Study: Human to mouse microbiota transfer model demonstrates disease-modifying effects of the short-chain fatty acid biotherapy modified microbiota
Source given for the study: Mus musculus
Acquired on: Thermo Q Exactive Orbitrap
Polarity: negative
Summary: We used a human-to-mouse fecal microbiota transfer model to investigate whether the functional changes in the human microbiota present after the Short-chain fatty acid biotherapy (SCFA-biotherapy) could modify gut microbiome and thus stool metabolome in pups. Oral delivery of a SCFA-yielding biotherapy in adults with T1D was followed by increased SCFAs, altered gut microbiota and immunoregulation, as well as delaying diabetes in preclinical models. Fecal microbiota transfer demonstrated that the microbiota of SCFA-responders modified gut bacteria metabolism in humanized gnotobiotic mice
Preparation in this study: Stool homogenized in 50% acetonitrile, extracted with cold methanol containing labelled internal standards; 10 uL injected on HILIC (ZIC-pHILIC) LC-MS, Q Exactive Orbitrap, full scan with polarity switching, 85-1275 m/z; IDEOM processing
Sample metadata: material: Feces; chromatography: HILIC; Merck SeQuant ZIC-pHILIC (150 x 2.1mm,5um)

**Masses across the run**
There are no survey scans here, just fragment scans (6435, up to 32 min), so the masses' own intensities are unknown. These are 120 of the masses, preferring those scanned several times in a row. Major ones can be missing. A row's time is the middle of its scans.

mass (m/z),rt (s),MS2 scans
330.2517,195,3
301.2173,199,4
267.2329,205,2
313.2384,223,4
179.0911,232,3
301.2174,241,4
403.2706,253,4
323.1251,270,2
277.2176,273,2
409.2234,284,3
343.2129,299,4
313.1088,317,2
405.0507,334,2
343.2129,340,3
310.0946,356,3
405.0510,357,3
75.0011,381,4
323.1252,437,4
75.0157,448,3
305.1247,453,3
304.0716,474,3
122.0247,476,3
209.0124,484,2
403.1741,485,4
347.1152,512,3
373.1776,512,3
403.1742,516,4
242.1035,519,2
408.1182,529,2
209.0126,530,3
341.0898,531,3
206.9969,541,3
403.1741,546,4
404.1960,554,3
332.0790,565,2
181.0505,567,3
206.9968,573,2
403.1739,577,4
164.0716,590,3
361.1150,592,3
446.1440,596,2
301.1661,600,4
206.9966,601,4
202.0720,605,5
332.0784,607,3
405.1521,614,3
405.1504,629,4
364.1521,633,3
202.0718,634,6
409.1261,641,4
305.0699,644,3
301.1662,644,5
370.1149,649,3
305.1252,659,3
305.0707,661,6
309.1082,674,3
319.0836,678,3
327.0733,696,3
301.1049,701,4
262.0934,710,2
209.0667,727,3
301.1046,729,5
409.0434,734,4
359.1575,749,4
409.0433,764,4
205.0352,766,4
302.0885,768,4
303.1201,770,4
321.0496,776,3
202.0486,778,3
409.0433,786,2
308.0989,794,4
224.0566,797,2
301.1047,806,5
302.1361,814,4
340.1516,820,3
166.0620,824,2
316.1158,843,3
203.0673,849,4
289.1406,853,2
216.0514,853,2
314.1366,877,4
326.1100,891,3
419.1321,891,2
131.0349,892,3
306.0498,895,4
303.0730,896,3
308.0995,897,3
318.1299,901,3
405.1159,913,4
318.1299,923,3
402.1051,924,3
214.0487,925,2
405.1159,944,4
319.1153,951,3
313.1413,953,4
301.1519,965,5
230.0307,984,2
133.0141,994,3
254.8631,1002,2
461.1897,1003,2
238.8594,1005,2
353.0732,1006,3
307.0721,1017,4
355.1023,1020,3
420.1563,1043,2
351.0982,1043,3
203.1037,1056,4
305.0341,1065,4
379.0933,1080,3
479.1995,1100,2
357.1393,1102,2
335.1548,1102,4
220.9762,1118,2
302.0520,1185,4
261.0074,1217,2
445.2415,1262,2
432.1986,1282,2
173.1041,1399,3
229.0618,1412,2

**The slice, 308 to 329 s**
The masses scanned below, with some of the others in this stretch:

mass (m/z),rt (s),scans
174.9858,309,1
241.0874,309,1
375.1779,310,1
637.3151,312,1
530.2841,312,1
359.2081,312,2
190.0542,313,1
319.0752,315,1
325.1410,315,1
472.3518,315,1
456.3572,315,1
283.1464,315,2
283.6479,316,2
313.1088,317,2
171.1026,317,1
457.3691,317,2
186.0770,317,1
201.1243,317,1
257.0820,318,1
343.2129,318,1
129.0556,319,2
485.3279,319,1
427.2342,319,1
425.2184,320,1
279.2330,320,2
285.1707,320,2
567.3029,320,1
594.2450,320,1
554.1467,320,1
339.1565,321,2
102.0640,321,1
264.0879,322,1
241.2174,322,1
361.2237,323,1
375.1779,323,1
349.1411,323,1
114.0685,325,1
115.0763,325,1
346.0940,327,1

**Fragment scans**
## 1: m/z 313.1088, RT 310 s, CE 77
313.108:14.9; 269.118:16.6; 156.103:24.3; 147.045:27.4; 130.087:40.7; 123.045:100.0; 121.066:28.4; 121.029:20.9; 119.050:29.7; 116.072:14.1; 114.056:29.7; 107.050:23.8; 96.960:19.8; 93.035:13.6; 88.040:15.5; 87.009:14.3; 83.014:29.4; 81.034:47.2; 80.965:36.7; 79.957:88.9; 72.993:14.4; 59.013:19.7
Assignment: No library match. No confident formula. Low-mass fragments fit 156.103 C8H14NO2-, 130.087 C6H12NO2-, 123.045 C7H7O2-, 121.066 C8H9O-, 116.072 C5H10NO2-, 114.056 C5H8NO2-, 107.050 C7H7O-, 93.035 C6H5O-, 88.040 C3H6NO2-, 87.009 C3H3O3-, 83.014 C4H3O2-, 81.034 C5H5O-, 72.993 C2HO3-, 59.013 C2H3O2-. The spectrum may be mixed.

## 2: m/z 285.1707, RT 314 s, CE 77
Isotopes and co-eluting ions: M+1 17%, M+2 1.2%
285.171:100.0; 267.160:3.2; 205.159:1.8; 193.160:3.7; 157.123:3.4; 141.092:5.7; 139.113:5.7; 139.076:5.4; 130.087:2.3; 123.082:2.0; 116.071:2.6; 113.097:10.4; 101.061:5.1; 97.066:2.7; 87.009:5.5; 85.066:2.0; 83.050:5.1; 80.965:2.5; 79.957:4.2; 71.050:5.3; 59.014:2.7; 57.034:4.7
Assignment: Likely formula C15H26O5 ([M-H]-, ion C15H25O5-). (p = 0.94).
Annotated peaks: 57.034 C3H5O-; 59.014 C2H3O2-; 71.050 C4H7O-; 83.050 C5H7O-; 85.066 C5H9O-; 87.009 C3H3O3-; 97.066 C6H9O-; 101.061 C5H9O2-; 113.097 C7H13O-; 123.082 C8H11O-; 139.076 C8H11O2-; 139.113 C9H15O-; 141.092 C8H13O2-; 157.123 C9H17O2-; 193.160 C13H21O- loss of C2H4O4; 205.159 C14H21O- loss of CH4O4; 267.160 C15H23O4- loss of H2O; 285.171 C15H25O5- precursor

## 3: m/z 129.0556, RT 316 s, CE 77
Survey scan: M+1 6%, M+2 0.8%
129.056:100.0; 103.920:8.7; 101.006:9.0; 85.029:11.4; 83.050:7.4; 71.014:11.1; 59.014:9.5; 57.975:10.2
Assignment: Composition C6H9O3-; not identified further. (p = 0.99).
Annotated peaks: 59.014 C2H3O2- loss of C4H6O; 71.014 C3H3O2- loss of C3H6O; 83.050 C5H7O- loss of CH2O2; 85.029 C4H5O2- loss of C2H4O; 129.056 C6H9O3- precursor

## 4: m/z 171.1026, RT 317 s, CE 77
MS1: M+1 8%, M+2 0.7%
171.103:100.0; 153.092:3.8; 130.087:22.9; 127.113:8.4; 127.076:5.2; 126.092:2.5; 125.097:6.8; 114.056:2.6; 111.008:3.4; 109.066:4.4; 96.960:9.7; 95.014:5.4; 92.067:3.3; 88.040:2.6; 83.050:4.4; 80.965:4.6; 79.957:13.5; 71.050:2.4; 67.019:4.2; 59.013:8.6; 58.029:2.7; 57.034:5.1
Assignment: Best ion formula, uncertain: C9H15O3-.

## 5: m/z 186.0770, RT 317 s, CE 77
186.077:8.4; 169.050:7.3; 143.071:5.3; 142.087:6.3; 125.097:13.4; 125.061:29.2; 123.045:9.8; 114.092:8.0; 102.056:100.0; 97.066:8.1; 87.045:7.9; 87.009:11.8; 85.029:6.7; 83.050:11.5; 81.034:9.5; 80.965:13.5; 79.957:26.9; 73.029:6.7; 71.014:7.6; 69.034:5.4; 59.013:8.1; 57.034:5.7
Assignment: Likely formula C8H13NO4 ([M-H]-, ion C8H12NO4-). (p = 0.92).
Annotated peaks: 57.034 C3H5O-; 59.013 C2H3O2-; 69.034 C4H5O-; 71.014 C3H3O2-; 73.029 C3H5O2-; 81.034 C5H5O-; 83.050 C5H7O-; 85.029 C4H5O2-; 87.009 C3H3O3- loss of C5H9NO; 87.045 C4H7O2- loss of C4H5NO2; 97.066 C6H9O- loss of C2H3NO3; 102.056 C4H8NO2- loss of C4H4O2; 114.092 C6H12NO- loss of C2O3; 123.045 C7H7O2- loss of CH5NO2; 125.061 C7H9O2- loss of CH3NO2; 142.087 C7H12NO2- loss of CO2; 143.071 C7H11O3- loss of HNCO; 169.050 C8H9O4- loss of NH3; 186.077 C8H12NO4- precursor

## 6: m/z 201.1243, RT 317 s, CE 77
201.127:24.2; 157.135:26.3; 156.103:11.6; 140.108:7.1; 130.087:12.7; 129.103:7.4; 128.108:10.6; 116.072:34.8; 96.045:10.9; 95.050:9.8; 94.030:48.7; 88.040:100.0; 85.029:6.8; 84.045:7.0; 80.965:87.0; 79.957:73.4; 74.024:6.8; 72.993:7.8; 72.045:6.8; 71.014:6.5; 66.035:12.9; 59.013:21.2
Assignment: Likely formula C9H18N2O3 ([M-H]-, ion C9H17N2O3-). (p = 0.98). Likely class: Carboxylic acids and derivatives.
Annotated peaks: 59.013 C2H3O2-; 66.035 C4H4N-; 71.014 C3H3O2-; 72.045 C3H6NO-; 72.993 C2HO3-; 74.024 C2H4NO2-; 84.045 C4H6NO-; 85.029 C4H5O2-; 88.040 C3H6NO2-; 94.030 C5H4NO-; 95.050 C6H7O-; 96.045 C5H6NO-; 116.072 C5H10NO2- loss of C4H7NO; 128.108 C7H14NO- loss of C2H3NO2; 129.103 C6H13N2O- loss of C3H4O2; 130.087 C6H12NO2- loss of C3H5NO; 140.108 C8H14NO- loss of CH3NO2; 156.103 C8H14NO2- loss of CH3NO; 157.135 C8H17N2O- loss of CO2

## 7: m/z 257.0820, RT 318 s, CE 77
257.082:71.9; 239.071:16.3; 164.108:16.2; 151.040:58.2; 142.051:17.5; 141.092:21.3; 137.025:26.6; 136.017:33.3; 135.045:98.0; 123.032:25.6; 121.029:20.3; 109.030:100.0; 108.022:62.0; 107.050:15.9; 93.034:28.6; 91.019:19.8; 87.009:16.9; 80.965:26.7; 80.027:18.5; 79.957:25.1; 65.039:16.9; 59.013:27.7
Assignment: Likely formula C15H14O4 ([M-H]-, ion C15H13O4-). (p = 0.97).
Annotated peaks: 59.013 C2H3O2-; 65.039 C5H5-; 80.027 C5H4O-•; 87.009 C3H3O3-; 93.034 C6H5O-; 107.050 C7H7O-; 108.022 C6H4O2-•; 109.030 C6H5O2-; 121.029 C7H5O2-; 135.045 C8H7O2-; 136.017 C7H4O3-•; 137.025 C7H5O3-; 151.040 C8H7O3-; 239.071 C15H11O3- loss of H2O; 257.082 C15H13O4- precursor

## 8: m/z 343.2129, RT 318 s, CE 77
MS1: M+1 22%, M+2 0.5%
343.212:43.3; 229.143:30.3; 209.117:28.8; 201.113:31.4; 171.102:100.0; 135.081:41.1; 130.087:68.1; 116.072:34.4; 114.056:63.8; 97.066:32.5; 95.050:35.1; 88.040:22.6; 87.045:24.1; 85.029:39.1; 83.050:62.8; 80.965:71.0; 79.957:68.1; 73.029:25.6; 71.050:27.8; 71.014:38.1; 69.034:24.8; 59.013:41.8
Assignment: Composition C18H31O6-; not identified further. (p = 0.99).
Annotated peaks: 59.013 C2H3O2-; 69.034 C4H5O-; 71.014 C3H3O2-; 71.050 C4H7O-; 73.029 C3H5O2-; 83.050 C5H7O-; 85.029 C4H5O2-; 87.045 C4H7O2-; 95.050 C6H7O-; 97.066 C6H9O-; 135.081 C9H11O-; 171.102 C9H15O3-; 201.113 C10H17O4-; 209.117 C12H17O3-; 229.143 C12H21O4-; 343.212 C18H31O6- precursor

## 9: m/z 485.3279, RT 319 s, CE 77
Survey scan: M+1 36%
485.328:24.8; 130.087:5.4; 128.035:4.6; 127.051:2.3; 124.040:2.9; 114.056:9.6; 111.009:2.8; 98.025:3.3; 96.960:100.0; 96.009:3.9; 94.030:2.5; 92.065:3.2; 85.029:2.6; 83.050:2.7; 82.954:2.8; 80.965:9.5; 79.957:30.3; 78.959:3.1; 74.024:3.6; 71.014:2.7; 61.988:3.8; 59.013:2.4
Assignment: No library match. No confident formula. Low-mass fragments fit 130.087 C6H12NO2-, 114.056 C5H8NO2-.

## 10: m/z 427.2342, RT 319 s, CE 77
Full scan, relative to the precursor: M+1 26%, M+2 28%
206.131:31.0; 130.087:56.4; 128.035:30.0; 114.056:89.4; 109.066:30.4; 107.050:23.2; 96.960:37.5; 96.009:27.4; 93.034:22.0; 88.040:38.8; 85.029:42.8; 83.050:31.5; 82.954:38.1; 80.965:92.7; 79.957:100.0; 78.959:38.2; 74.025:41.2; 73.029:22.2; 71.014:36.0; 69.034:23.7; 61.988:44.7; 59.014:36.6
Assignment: Best ion formula, uncertain: C22H35O8-. Some main peaks are unassigned, so the spectrum may be mixed.

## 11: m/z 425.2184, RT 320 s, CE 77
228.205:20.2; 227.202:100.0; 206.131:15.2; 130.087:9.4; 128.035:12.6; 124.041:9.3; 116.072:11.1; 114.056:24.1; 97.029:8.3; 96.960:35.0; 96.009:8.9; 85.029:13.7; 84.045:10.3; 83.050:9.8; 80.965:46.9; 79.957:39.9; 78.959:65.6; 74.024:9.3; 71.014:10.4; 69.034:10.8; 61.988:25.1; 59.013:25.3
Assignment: Best ion formula, uncertain: C22H33O8-. Some main peaks are unassigned, so the spectrum may be mixed. The spectrum may be mixed.

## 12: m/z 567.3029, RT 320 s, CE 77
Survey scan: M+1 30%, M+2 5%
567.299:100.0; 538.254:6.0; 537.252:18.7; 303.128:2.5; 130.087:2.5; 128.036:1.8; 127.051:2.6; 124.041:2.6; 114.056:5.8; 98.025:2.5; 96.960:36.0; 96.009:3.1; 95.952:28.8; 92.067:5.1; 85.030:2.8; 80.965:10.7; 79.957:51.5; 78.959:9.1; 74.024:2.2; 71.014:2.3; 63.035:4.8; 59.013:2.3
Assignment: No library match. No confident formula. Low-mass fragments fit 127.051 C5H7N2O2-, 124.041 C6H6NO2-, 114.056 C5H8NO2-, 96.009 C4H2NO2-, 85.030 C4H5O2-.

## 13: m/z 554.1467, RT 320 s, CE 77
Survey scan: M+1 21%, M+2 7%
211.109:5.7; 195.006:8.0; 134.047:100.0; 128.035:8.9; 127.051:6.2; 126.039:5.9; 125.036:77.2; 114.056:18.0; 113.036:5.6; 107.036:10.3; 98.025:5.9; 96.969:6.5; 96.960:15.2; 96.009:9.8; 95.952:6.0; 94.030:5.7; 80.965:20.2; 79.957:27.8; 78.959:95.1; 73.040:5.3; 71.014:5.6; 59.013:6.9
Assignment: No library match. No confident formula. Low-mass fragments fit 134.047 C5H4N5-, 128.035 C5H6NO3-, 127.051 C5H7N2O2-, 125.036 C5H5N2O2-, 114.056 C5H8NO2-, 113.036 C4H5N2O2-, 107.036 C4H3N4-, 98.025 C4H4NO2-, 96.009 C4H2NO2-, 94.030 C5H4NO-, 73.040 C2H5N2O-, 71.014 C3H3O2-, 59.013 C2H3O2-. Possible markers: 134.047 (deprotonated adenine).

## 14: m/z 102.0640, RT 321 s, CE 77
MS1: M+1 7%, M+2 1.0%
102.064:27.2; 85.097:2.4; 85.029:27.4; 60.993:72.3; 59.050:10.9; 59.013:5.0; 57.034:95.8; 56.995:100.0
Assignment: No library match. No confident formula.

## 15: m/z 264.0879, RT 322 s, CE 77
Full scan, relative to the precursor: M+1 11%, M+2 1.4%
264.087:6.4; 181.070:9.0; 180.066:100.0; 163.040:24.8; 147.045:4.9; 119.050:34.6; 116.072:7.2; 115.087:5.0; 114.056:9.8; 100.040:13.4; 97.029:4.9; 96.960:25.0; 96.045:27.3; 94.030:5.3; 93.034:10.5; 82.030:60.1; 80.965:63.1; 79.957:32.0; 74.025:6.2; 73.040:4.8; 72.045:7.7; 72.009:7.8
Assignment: Likely formula C13H15NO5 ([M-H]-, ion C13H14NO5-). (p = 0.88). Likely class: Carboxylic acids and derivatives.
Annotated peaks: 72.009 C2H2NO2-; 72.045 C3H6NO-; 74.025 C2H4NO2-; 82.030 C4H4NO-; 93.034 C6H5O-; 94.030 C5H4NO-; 96.045 C5H6NO-; 97.029 C5H5O2-; 100.040 C4H6NO2-; 114.056 C5H8NO2-; 116.072 C5H10NO2-; 119.050 C8H7O-; 147.045 C9H7O2-; 163.040 C9H7O3-; 180.066 C9H10NO3- loss of C4H4O2; 264.087 C13H14NO5- precursor
Chance of each structure for C13H15NO5 [M-H]-: O=CCCC(=O)NC(Cc1ccc(O)cc1)C(=O)O (in silico): 0.12; something else: 0.88

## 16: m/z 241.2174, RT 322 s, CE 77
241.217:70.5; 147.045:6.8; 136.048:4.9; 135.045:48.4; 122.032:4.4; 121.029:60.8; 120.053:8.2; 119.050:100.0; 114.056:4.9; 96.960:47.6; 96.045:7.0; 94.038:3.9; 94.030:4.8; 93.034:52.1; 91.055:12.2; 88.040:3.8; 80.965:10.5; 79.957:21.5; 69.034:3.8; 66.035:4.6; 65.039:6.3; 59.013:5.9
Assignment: Likely formula C15H30O2 ([M-H]-, ion C15H29O2-). The spectrum may be mixed.

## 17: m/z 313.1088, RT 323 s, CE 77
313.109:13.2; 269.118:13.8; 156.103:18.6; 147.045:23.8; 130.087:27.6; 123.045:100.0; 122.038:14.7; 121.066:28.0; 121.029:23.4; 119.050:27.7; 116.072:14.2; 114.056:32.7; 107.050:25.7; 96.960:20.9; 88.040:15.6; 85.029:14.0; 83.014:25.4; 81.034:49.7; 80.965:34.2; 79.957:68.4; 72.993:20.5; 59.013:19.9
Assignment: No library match. No confident formula. Low-mass fragments fit 156.103 C8H14NO2-, 130.087 C6H12NO2-, 123.045 C7H7O2-, 121.066 C8H9O-, 116.072 C5H10NO2-, 114.056 C5H8NO2-, 107.050 C7H7O-, 88.040 C3H6NO2-, 85.029 C4H5O2-, 83.014 C4H3O2-, 81.034 C5H5O-, 72.993 C2HO3-, 59.013 C2H3O2-. The spectrum may be mixed.

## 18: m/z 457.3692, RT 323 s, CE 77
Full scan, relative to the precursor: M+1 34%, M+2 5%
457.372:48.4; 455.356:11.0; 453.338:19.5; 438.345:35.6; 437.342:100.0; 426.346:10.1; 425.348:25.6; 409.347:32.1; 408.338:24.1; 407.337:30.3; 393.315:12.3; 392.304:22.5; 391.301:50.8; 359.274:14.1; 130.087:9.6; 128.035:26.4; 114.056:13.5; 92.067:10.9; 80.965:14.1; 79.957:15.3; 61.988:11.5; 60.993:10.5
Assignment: Composition C30H49O3-; not identified further.

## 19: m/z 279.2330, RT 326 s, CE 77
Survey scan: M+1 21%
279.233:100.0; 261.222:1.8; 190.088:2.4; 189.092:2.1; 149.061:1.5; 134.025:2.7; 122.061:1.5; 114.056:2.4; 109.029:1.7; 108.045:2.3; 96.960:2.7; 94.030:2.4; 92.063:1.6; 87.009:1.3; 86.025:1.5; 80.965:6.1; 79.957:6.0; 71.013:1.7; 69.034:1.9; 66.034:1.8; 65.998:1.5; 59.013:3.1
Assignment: Composition C18H31O2-; not identified further.

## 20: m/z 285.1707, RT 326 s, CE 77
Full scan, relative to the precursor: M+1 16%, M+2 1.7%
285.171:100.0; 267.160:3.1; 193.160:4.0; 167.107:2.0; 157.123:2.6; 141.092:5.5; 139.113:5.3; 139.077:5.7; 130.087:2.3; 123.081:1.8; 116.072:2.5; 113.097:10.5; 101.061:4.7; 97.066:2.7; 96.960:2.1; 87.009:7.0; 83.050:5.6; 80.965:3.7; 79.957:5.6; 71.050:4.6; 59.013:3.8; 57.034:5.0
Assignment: Likely formula C15H26O5 ([M-H]-, ion C15H25O5-). (p = 0.96).
Annotated peaks: 57.034 C3H5O-; 59.013 C2H3O2-; 71.050 C4H7O-; 83.050 C5H7O-; 87.009 C3H3O3-; 97.066 C6H9O-; 101.061 C5H9O2-; 113.097 C7H13O-; 123.081 C8H11O-; 139.077 C8H11O2-; 139.113 C9H15O-; 141.092 C8H13O2-; 157.123 C9H17O2-; 167.107 C10H15O2-; 193.160 C13H21O- loss of C2H4O4; 267.160 C15H23O4- loss of H2O; 285.171 C15H25O5- precursor

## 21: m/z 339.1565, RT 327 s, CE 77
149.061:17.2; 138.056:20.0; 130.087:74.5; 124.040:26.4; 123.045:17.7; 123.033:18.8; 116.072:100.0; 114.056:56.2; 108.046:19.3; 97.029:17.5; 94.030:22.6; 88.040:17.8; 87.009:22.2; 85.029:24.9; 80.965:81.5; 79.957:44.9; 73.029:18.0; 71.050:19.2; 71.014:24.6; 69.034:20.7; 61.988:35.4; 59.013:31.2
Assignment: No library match. No confident formula. Low-mass fragments fit 138.056 C7H8NO2-, 130.087 C6H12NO2-, 124.040 C6H6NO2-, 123.045 C7H7O2-, 116.072 C5H10NO2-, 114.056 C5H8NO2-, 108.046 C6H6NO-, 97.029 C5H5O2-, 94.030 C5H4NO-, 88.040 C3H6NO2-, 87.009 C3H3O3-, 85.029 C4H5O2-, 73.029 C3H5O2-, 71.050 C4H7O-, 71.014 C3H3O2-, 69.034 C4H5O-, 59.013 C2H3O2-. The spectrum may be mixed.

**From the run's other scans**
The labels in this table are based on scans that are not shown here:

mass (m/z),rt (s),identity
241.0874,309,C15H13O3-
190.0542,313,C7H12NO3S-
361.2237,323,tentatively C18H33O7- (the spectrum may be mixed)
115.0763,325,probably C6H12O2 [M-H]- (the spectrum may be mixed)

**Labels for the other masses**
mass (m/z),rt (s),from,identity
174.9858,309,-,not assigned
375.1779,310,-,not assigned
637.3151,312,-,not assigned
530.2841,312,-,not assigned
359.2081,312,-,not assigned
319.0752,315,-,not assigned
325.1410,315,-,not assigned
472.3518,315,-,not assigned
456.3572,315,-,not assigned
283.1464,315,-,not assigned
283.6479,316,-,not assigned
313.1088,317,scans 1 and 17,not assigned
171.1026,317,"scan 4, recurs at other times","tentatively C9H15O3- (perhaps background, or a peak's tail)"
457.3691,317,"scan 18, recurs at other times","probably C30H49O3- (perhaps background, or a peak's tail)"
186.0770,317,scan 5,probably C8H13NO4 [M-H]-
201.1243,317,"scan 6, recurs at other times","probably C9H18N2O3 [M-H]- (perhaps background, or a peak's tail)"
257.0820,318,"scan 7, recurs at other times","probably C15H14O4 [M-H]- (perhaps background, or a peak's tail)"
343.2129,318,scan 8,C18H31O6-
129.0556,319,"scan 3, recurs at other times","C6H9O3- (perhaps background, or a peak's tail)"
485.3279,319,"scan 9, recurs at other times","not assigned (perhaps background, or a peak's tail)"
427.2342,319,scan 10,tentatively C22H35O8- (the spectrum may be mixed)
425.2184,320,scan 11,tentatively C22H33O8- (the spectrum may be mixed)
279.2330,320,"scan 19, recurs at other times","probably C18H31O2- (perhaps background, or a peak's tail)"
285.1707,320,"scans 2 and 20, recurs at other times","probably C15H26O5 [M-H]- (perhaps background, or a peak's tail)"
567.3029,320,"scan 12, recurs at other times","not assigned (perhaps background, or a peak's tail)"
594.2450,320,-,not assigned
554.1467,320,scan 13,not assigned
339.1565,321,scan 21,not assigned
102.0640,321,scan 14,not assigned
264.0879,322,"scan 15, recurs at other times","probably C13H15NO5 [M-H]- (perhaps background, or a peak's tail)"
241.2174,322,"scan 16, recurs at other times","probably C15H30O2 [M-H]- (the spectrum may be mixed) (perhaps background, or a peak's tail)"
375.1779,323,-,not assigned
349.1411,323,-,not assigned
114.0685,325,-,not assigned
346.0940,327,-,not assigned